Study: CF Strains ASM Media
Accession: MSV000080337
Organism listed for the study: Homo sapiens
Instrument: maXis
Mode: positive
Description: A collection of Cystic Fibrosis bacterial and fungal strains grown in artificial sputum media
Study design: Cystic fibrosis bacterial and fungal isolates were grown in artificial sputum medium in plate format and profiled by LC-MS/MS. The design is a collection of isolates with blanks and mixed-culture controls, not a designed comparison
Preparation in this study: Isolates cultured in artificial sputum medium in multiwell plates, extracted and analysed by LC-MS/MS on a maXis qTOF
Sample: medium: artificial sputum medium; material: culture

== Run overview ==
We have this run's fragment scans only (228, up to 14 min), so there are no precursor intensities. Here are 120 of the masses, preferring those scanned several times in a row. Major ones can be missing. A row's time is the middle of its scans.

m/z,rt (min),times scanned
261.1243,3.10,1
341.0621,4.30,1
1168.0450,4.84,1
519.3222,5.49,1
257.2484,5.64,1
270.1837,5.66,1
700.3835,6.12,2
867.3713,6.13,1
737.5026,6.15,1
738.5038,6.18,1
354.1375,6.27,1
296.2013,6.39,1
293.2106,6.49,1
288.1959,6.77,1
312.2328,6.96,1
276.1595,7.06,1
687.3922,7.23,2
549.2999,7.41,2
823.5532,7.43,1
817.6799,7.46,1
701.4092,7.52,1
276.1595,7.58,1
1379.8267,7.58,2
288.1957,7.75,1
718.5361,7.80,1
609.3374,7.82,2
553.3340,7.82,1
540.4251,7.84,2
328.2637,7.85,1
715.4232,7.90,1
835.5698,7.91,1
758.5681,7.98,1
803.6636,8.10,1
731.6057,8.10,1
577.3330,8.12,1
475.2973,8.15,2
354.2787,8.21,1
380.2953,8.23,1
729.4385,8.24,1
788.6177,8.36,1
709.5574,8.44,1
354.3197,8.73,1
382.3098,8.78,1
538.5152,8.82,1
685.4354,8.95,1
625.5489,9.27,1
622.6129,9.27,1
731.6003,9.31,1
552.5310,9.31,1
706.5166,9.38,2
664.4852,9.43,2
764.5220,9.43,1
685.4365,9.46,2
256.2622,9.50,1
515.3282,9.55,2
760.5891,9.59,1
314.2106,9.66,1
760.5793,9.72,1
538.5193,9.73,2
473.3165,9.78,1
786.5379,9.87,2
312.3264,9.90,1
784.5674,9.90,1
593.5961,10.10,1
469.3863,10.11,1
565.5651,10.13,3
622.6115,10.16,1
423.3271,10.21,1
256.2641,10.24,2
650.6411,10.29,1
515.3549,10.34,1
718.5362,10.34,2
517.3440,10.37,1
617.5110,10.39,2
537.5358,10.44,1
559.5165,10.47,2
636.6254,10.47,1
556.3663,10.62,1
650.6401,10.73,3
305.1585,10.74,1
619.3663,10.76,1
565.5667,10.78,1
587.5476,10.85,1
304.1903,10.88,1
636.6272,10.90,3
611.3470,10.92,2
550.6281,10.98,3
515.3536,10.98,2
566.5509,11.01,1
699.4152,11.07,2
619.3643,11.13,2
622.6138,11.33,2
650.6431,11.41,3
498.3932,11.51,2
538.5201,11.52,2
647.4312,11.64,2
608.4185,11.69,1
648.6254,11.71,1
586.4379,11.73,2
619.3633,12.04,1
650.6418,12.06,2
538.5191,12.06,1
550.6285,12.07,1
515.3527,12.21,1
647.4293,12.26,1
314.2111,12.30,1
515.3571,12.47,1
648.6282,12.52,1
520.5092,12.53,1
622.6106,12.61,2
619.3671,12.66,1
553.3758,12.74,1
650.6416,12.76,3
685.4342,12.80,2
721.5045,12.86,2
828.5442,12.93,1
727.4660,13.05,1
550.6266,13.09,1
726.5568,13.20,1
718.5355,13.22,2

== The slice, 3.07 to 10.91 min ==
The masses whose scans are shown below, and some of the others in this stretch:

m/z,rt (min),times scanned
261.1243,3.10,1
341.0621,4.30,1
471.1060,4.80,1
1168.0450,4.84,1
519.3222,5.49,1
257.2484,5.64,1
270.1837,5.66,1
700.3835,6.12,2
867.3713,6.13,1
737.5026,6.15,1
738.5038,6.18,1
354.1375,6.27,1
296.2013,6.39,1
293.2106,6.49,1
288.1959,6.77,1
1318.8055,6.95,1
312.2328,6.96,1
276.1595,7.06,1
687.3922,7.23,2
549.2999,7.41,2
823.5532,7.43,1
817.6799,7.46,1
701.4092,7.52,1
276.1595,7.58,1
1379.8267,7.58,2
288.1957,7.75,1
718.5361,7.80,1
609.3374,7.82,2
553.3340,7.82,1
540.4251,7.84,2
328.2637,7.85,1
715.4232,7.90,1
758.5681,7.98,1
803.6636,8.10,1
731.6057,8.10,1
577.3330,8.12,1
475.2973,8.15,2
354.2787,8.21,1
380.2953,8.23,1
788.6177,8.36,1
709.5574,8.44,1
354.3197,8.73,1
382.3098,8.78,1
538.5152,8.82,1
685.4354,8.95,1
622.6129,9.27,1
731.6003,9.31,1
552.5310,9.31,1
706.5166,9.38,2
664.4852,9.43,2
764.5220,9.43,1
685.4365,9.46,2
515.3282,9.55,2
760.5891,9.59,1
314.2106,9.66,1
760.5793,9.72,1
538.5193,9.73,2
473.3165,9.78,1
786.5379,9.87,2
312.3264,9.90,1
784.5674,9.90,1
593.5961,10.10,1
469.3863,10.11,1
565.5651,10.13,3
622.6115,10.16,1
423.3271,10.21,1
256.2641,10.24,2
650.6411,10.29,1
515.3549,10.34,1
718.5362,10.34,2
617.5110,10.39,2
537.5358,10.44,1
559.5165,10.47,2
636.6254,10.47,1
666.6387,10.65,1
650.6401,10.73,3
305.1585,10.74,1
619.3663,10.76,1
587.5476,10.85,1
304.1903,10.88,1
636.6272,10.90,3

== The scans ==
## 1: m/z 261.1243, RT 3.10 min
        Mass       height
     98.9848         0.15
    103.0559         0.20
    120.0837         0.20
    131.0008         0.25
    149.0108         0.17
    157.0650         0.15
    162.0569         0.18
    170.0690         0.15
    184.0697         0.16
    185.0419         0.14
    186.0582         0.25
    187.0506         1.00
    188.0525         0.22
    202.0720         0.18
Best ion formula, uncertain: C14H17N2O3+. This scan alone may not settle the call. Some main peaks are unassigned, so the spectrum may be mixed.

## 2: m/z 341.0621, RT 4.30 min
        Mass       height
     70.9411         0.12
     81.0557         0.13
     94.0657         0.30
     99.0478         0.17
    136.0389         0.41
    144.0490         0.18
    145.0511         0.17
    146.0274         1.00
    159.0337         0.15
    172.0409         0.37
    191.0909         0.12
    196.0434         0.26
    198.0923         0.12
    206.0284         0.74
Best ion formula, uncertain: C14H17N2O4S2+.
Peak assignments:
94.0657: C6H8N+
136.0389: C7H6NO2+
144.0490: C6H10NOS+
146.0274: C5H8NO2S+
196.0434: C9H10NO2S+
198.0923: C13H12NO+
206.0284: C10H8NO2S+

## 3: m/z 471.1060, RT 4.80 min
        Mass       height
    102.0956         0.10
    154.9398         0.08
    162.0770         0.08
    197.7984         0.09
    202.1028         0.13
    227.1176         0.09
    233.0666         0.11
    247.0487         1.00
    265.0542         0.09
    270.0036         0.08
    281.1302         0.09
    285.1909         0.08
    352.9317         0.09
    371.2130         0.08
Composition C26H16N4NaO4+; not identified further. This scan alone may not settle the call.

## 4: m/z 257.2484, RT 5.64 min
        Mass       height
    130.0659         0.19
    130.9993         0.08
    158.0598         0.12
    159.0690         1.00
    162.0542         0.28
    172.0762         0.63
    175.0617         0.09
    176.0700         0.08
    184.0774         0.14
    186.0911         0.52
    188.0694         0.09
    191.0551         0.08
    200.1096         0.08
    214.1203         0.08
Formula: undetermined. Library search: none.

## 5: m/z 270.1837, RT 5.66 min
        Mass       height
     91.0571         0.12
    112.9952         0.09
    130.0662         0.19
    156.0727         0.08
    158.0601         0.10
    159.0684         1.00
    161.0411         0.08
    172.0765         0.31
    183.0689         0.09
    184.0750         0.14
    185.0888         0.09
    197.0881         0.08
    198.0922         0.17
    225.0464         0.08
Best ion formula, uncertain: C18H24NO+. Class: Quinolines and derivatives.
Peak assignments:
130.0662: C9H8N+
158.0601: C10H8NO+
172.0765: C11H10NO+ (C7H14 lost)
184.0750: C12H10NO+ (C6H14 lost)
198.0922: C13H12NO+ (C5H12 lost)

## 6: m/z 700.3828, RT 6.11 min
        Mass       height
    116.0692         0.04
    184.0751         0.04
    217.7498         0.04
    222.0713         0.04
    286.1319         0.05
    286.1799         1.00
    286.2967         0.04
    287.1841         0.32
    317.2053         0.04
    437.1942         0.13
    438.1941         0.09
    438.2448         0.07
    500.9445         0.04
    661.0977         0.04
Formula: undetermined. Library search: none.

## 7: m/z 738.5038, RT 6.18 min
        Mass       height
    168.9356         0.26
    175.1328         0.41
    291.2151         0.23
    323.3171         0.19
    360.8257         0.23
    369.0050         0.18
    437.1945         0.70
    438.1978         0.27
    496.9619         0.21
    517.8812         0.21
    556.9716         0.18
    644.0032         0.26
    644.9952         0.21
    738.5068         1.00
Best ion formula, uncertain: C41H73NO8P+. This scan alone may not settle the call.

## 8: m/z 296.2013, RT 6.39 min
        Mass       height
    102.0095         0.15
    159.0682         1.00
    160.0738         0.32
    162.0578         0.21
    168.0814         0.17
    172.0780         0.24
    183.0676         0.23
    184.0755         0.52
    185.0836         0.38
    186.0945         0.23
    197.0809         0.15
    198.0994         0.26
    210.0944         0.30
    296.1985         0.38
Formula candidates: C20H26NO+, score 0.29. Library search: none.

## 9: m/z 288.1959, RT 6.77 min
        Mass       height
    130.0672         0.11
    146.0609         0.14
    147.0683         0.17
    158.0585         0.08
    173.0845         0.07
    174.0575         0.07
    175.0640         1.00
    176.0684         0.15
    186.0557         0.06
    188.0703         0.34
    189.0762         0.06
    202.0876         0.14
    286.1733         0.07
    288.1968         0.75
Composition C18H26NO2+; not identified further. This scan alone may not settle the call.
Peak assignments:
146.0609: C9H8NO+
188.0703: C11H10NO2+
202.0876: C12H12NO2+ (C6H14 lost)
288.1968: C18H26NO2+ precursor

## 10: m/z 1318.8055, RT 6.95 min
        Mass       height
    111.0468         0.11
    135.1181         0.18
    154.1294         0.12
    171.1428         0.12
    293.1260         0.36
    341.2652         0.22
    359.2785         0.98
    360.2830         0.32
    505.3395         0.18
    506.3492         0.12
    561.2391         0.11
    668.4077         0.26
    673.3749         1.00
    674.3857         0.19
Best ion formula, uncertain: C64H120NO26+. This ion alone may not settle the call.

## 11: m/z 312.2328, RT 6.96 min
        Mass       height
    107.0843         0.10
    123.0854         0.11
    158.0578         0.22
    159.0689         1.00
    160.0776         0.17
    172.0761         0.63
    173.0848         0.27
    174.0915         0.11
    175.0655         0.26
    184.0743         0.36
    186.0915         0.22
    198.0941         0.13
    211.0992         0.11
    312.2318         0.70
Formula candidates: C21H30NO+, score 0.81. Top candidate: [M+H]+ of C21H29NO. Assuming C21H30NO+: assigned ions: 186.0915 C12H12NO+, 174.0915 C11H12NO+, 172.0761 C11H10NO+, 107.0843 C8H11+. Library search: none.

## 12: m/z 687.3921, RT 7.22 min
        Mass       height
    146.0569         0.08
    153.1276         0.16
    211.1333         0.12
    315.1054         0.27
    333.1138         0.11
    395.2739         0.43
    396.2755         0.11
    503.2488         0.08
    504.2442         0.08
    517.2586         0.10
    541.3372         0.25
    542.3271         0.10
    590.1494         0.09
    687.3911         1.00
Best ion formula, uncertain: C33H60NaO13+.
Candidates for C33H60O13 [M+Na]+, with the chance of each:
CCCCCCCC(CC(=O)O)OC(=O)CC(CCCCCCC)OC1OC(C)C(O)C(OC2OC(C)C(O)C(O)C2CO)C1O 5%
CCCCCCCC(CC(=O)OC)OC(=O)CC(CCCCCCC)OC1OC(C)C(O)C(O)C1OC1OC(C)C(O)C(O)C1O (in silico) 5%
none of these 90%
Peak assignments:
153.1276: C10H17O+
211.1333: C12H19O3+
395.2739: C21H40NaO5+
517.2586: C23H42NaO11+
687.3911: C33H60NaO13+ precursor

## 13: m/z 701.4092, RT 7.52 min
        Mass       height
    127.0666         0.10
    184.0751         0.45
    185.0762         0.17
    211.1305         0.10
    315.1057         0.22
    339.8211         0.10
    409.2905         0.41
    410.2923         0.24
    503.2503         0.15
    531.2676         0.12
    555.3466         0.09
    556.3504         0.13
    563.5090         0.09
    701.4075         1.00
Formula: undetermined. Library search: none.

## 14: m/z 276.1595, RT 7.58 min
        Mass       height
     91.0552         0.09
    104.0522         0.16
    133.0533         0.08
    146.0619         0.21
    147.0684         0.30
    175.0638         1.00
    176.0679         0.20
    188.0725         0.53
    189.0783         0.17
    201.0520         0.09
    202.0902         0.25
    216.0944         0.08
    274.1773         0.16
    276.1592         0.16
C16H22NO3+; most likely C16H21NO3 as [M+H]+. No structure assigned.

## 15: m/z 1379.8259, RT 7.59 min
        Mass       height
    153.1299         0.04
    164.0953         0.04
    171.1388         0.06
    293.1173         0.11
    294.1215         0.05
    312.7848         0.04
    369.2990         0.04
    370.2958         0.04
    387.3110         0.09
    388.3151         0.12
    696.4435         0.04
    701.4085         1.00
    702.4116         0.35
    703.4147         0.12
Composition C68H124NaO26+; not identified further. This ion alone may not settle the call. Some main peaks are unassigned, so the spectrum may be mixed.

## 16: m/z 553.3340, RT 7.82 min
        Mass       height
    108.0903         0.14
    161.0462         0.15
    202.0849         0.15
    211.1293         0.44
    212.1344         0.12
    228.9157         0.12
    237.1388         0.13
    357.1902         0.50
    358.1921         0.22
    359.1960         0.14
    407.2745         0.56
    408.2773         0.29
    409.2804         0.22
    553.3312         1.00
Composition C28H50NaO9+; not identified further. This scan alone may not settle the call.

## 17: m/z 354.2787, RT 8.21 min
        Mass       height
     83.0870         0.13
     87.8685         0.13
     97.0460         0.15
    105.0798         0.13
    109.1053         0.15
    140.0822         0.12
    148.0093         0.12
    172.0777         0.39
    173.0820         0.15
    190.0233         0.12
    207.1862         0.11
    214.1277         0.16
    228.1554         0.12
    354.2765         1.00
Composition C24H36NO+; not identified further. This scan alone may not settle the call. Some main peaks are unassigned, so the spectrum may be mixed.

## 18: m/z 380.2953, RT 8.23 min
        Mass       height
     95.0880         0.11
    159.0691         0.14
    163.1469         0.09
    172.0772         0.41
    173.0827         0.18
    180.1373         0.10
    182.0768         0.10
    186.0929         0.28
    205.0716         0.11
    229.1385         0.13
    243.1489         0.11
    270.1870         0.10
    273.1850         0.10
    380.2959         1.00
Best ion formula, uncertain: C26H38NO+.

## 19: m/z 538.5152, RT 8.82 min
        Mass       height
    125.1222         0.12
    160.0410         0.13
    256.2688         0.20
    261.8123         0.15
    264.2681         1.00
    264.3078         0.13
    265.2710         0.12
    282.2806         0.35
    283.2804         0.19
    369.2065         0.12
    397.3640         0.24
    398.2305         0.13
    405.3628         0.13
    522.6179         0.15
Composition C34H68NO3+; not identified further. This scan alone may not settle the call. Some main peaks are unassigned, so the spectrum may be mixed.

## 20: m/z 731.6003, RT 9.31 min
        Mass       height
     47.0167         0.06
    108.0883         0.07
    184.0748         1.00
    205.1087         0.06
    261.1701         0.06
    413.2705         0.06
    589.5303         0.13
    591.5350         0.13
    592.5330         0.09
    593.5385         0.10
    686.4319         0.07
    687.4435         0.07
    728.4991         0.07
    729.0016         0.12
Composition C41H84N2O6P+; not identified further. Class: Sphingolipids. This scan alone may not settle the call.
Peak assignments:
589.5303: C35H74O4P+

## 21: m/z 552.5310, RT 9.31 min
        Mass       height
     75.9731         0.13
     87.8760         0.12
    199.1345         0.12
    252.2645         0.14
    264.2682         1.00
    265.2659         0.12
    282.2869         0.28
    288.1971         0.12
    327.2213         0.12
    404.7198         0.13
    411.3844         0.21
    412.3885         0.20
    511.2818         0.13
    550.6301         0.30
Composition C35H70NO3+; not identified further. This scan alone may not settle the call. Some main peaks are unassigned, so the spectrum may be mixed.

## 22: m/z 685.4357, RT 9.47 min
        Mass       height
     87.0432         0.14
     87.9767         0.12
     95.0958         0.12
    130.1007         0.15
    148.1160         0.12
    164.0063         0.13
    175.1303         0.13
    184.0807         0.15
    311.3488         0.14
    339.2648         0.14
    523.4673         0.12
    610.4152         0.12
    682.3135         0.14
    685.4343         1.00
Composition C42H63NaO4P+; not identified further. This ion alone may not settle the call.

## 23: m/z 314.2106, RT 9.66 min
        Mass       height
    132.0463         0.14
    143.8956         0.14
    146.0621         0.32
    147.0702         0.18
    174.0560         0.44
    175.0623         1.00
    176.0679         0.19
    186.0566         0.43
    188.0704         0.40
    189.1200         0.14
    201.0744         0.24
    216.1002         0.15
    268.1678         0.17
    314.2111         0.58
C20H28NO2+; most likely C20H27NO2 as [M+H]+. No structure assigned.
Peak assignments:
174.0560: C10H8NO2+
186.0566: C11H8NO2+
188.0704: C11H10NO2+
216.1002: C13H14NO2+ (C7H14 lost)
268.1678: C18H22NO+ (C2H6O lost)
314.2111: C20H28NO2+ precursor

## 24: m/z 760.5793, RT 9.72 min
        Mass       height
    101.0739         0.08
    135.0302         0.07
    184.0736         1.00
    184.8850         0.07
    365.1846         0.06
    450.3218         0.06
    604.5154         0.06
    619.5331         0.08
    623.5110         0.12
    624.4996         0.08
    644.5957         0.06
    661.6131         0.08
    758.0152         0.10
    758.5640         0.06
A weak lead: PC 34:1, C42H82NO8P, [M+H]+. This scan alone may not settle the call.
Peak assignments:
135.0302: C4H7O5+
184.0736: C5H15NO4P+
619.5331: C39H71O5+

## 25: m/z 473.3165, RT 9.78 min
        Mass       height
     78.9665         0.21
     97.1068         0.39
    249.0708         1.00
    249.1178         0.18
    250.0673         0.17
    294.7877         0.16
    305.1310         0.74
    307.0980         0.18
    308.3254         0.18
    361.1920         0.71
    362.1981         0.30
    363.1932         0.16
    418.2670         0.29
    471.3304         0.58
Composition C29H46O3P+; not identified further. This scan alone may not settle the call. Some main peaks are unassigned, so the spectrum may be mixed.

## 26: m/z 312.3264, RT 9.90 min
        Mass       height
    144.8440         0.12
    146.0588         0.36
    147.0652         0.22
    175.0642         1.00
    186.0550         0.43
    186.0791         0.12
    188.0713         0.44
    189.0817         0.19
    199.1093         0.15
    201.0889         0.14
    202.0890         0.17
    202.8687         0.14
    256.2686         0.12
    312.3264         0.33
Best ion formula, uncertain: C20H42NO+. This scan alone may not settle the call. Some main peaks are unassigned, so the spectrum may be mixed.

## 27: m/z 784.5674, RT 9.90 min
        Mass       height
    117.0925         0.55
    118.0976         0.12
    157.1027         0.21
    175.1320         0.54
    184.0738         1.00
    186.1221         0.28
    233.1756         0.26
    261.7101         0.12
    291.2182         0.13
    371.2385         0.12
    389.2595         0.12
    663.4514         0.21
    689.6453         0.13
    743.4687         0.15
Best ion formula, uncertain: C44H83NO6PS+. This scan alone may not settle the call.

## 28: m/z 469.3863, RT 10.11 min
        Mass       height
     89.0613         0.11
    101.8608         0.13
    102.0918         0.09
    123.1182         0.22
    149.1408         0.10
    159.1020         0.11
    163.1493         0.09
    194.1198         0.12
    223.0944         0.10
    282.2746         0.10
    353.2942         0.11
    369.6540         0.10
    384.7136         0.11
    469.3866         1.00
Low-mass fragments fit 163.1493 C12H19+, 149.1408 C5H17N4O+, 123.1182 C9H15+. Formula: undetermined. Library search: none.

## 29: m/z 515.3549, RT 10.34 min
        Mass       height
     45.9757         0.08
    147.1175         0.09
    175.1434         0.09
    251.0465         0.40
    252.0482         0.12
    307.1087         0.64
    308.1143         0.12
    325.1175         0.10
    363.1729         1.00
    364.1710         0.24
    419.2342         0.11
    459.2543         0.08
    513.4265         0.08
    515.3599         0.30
Low-mass fragments fit 147.1175 C11H15+. Formula: undetermined. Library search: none.

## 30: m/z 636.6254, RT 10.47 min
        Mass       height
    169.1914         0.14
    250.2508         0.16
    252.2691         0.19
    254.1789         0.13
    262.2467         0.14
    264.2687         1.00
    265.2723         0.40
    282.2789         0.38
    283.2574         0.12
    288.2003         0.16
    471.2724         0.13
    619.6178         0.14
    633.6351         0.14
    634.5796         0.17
Likely the lipid Cer 41:1;O2 (C41H81NO3, [M+H]+). Some main peaks are unassigned, so the spectrum may be mixed.

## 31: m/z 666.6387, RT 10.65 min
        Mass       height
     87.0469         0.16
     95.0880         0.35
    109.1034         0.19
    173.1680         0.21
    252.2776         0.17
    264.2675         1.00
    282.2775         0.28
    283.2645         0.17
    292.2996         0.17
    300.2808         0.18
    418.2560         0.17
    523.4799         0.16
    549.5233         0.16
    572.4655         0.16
Best ion formula, uncertain: C42H84NO4+. Some main peaks are unassigned, so the spectrum may be mixed.

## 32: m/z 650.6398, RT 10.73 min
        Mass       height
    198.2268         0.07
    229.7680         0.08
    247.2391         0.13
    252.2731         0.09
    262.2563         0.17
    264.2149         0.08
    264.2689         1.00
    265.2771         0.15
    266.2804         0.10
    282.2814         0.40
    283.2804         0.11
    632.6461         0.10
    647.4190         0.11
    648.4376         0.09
A weak lead: Cer 42:1;O2, C42H83NO3, [M+H]+.
Peak assignments:
264.2689: C18H34N+
282.2814: C18H36NO+

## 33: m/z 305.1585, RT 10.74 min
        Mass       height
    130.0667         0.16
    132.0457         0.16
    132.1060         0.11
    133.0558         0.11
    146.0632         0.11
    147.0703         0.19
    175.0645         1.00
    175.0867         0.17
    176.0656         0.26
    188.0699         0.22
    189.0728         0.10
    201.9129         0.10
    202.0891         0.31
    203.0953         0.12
Formula: undetermined. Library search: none.

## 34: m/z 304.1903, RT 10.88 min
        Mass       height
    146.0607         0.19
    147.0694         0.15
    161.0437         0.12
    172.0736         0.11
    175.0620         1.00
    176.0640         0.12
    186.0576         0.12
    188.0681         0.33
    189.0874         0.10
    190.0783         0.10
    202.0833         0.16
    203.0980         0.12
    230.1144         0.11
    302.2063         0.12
Composition C18H26NO3+; not identified further. Some main peaks are unassigned, so the spectrum may be mixed.

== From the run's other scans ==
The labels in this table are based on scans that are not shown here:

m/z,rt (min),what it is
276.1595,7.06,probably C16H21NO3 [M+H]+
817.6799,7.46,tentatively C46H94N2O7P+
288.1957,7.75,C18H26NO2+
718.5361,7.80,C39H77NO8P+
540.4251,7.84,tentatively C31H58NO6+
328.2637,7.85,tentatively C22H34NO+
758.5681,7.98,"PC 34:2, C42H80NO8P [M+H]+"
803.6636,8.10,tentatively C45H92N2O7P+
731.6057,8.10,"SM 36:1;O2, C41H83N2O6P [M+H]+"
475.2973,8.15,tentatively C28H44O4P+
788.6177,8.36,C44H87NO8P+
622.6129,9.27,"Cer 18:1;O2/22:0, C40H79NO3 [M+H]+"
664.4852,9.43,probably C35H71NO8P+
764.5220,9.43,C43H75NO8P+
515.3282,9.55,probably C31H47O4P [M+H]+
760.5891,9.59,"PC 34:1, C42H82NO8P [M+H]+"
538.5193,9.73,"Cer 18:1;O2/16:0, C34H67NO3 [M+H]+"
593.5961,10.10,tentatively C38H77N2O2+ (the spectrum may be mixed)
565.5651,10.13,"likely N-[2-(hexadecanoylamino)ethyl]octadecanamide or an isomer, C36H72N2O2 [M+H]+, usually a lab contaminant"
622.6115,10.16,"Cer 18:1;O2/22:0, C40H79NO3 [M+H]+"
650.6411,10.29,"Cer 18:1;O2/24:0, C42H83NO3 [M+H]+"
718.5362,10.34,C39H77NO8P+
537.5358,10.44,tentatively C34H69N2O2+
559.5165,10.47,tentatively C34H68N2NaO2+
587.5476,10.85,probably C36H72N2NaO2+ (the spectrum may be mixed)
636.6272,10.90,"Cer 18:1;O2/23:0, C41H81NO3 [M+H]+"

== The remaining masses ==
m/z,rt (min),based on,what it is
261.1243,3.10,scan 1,tentatively C14H17N2O3+ (the spectrum may be mixed)
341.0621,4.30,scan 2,tentatively C14H17N2O4S2+
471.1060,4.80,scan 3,probably C26H16N4NaO4+
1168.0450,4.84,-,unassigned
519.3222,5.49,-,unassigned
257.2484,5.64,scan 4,unassigned
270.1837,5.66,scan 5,tentatively C18H24NO+
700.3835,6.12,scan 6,unassigned
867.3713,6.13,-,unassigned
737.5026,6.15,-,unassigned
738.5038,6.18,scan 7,tentatively C41H73NO8P+
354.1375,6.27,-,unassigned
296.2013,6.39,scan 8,unassigned
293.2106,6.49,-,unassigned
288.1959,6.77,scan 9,probably C18H26NO2+
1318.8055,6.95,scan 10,tentatively C64H120NO26+
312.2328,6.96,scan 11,unassigned
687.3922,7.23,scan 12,tentatively C33H60NaO13+
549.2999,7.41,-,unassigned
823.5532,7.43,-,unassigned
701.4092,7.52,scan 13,unassigned
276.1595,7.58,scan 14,probably C16H21NO3 [M+H]+
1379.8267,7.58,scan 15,probably C68H124NaO26+ (the spectrum may be mixed)
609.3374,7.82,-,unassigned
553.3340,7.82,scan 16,probably C28H50NaO9+
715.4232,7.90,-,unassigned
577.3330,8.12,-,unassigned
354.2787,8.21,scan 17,probably C24H36NO+ (the spectrum may be mixed)
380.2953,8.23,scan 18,tentatively C26H38NO+
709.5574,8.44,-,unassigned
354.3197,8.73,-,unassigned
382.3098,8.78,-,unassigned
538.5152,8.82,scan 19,probably C34H68NO3+ (the spectrum may be mixed)
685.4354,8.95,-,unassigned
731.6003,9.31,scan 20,probably C41H84N2O6P+
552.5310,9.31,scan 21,probably C35H70NO3+ (the spectrum may be mixed)
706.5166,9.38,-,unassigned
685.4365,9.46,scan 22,probably C42H63NaO4P+
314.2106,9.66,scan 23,probably C20H27NO2 [M+H]+
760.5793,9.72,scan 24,"tentatively PC 34:1, C42H82NO8P [M+H]+"
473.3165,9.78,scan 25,probably C29H46O3P+ (the spectrum may be mixed)
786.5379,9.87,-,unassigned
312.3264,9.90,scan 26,tentatively C20H42NO+ (the spectrum may be mixed)
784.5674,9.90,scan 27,tentatively C44H83NO6PS+
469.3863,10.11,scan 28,unassigned
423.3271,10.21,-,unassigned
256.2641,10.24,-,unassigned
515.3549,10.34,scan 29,unassigned
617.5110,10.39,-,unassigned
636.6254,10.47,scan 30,"likely Cer 41:1;O2, C41H81NO3 [M+H]+ (the spectrum may be mixed)"
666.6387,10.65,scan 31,tentatively C42H84NO4+ (the spectrum may be mixed)
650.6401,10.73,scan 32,"tentatively Cer 42:1;O2, C42H83NO3 [M+H]+"
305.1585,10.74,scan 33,unassigned
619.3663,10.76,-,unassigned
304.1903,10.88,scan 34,probably C18H26NO3+ (the spectrum may be mixed)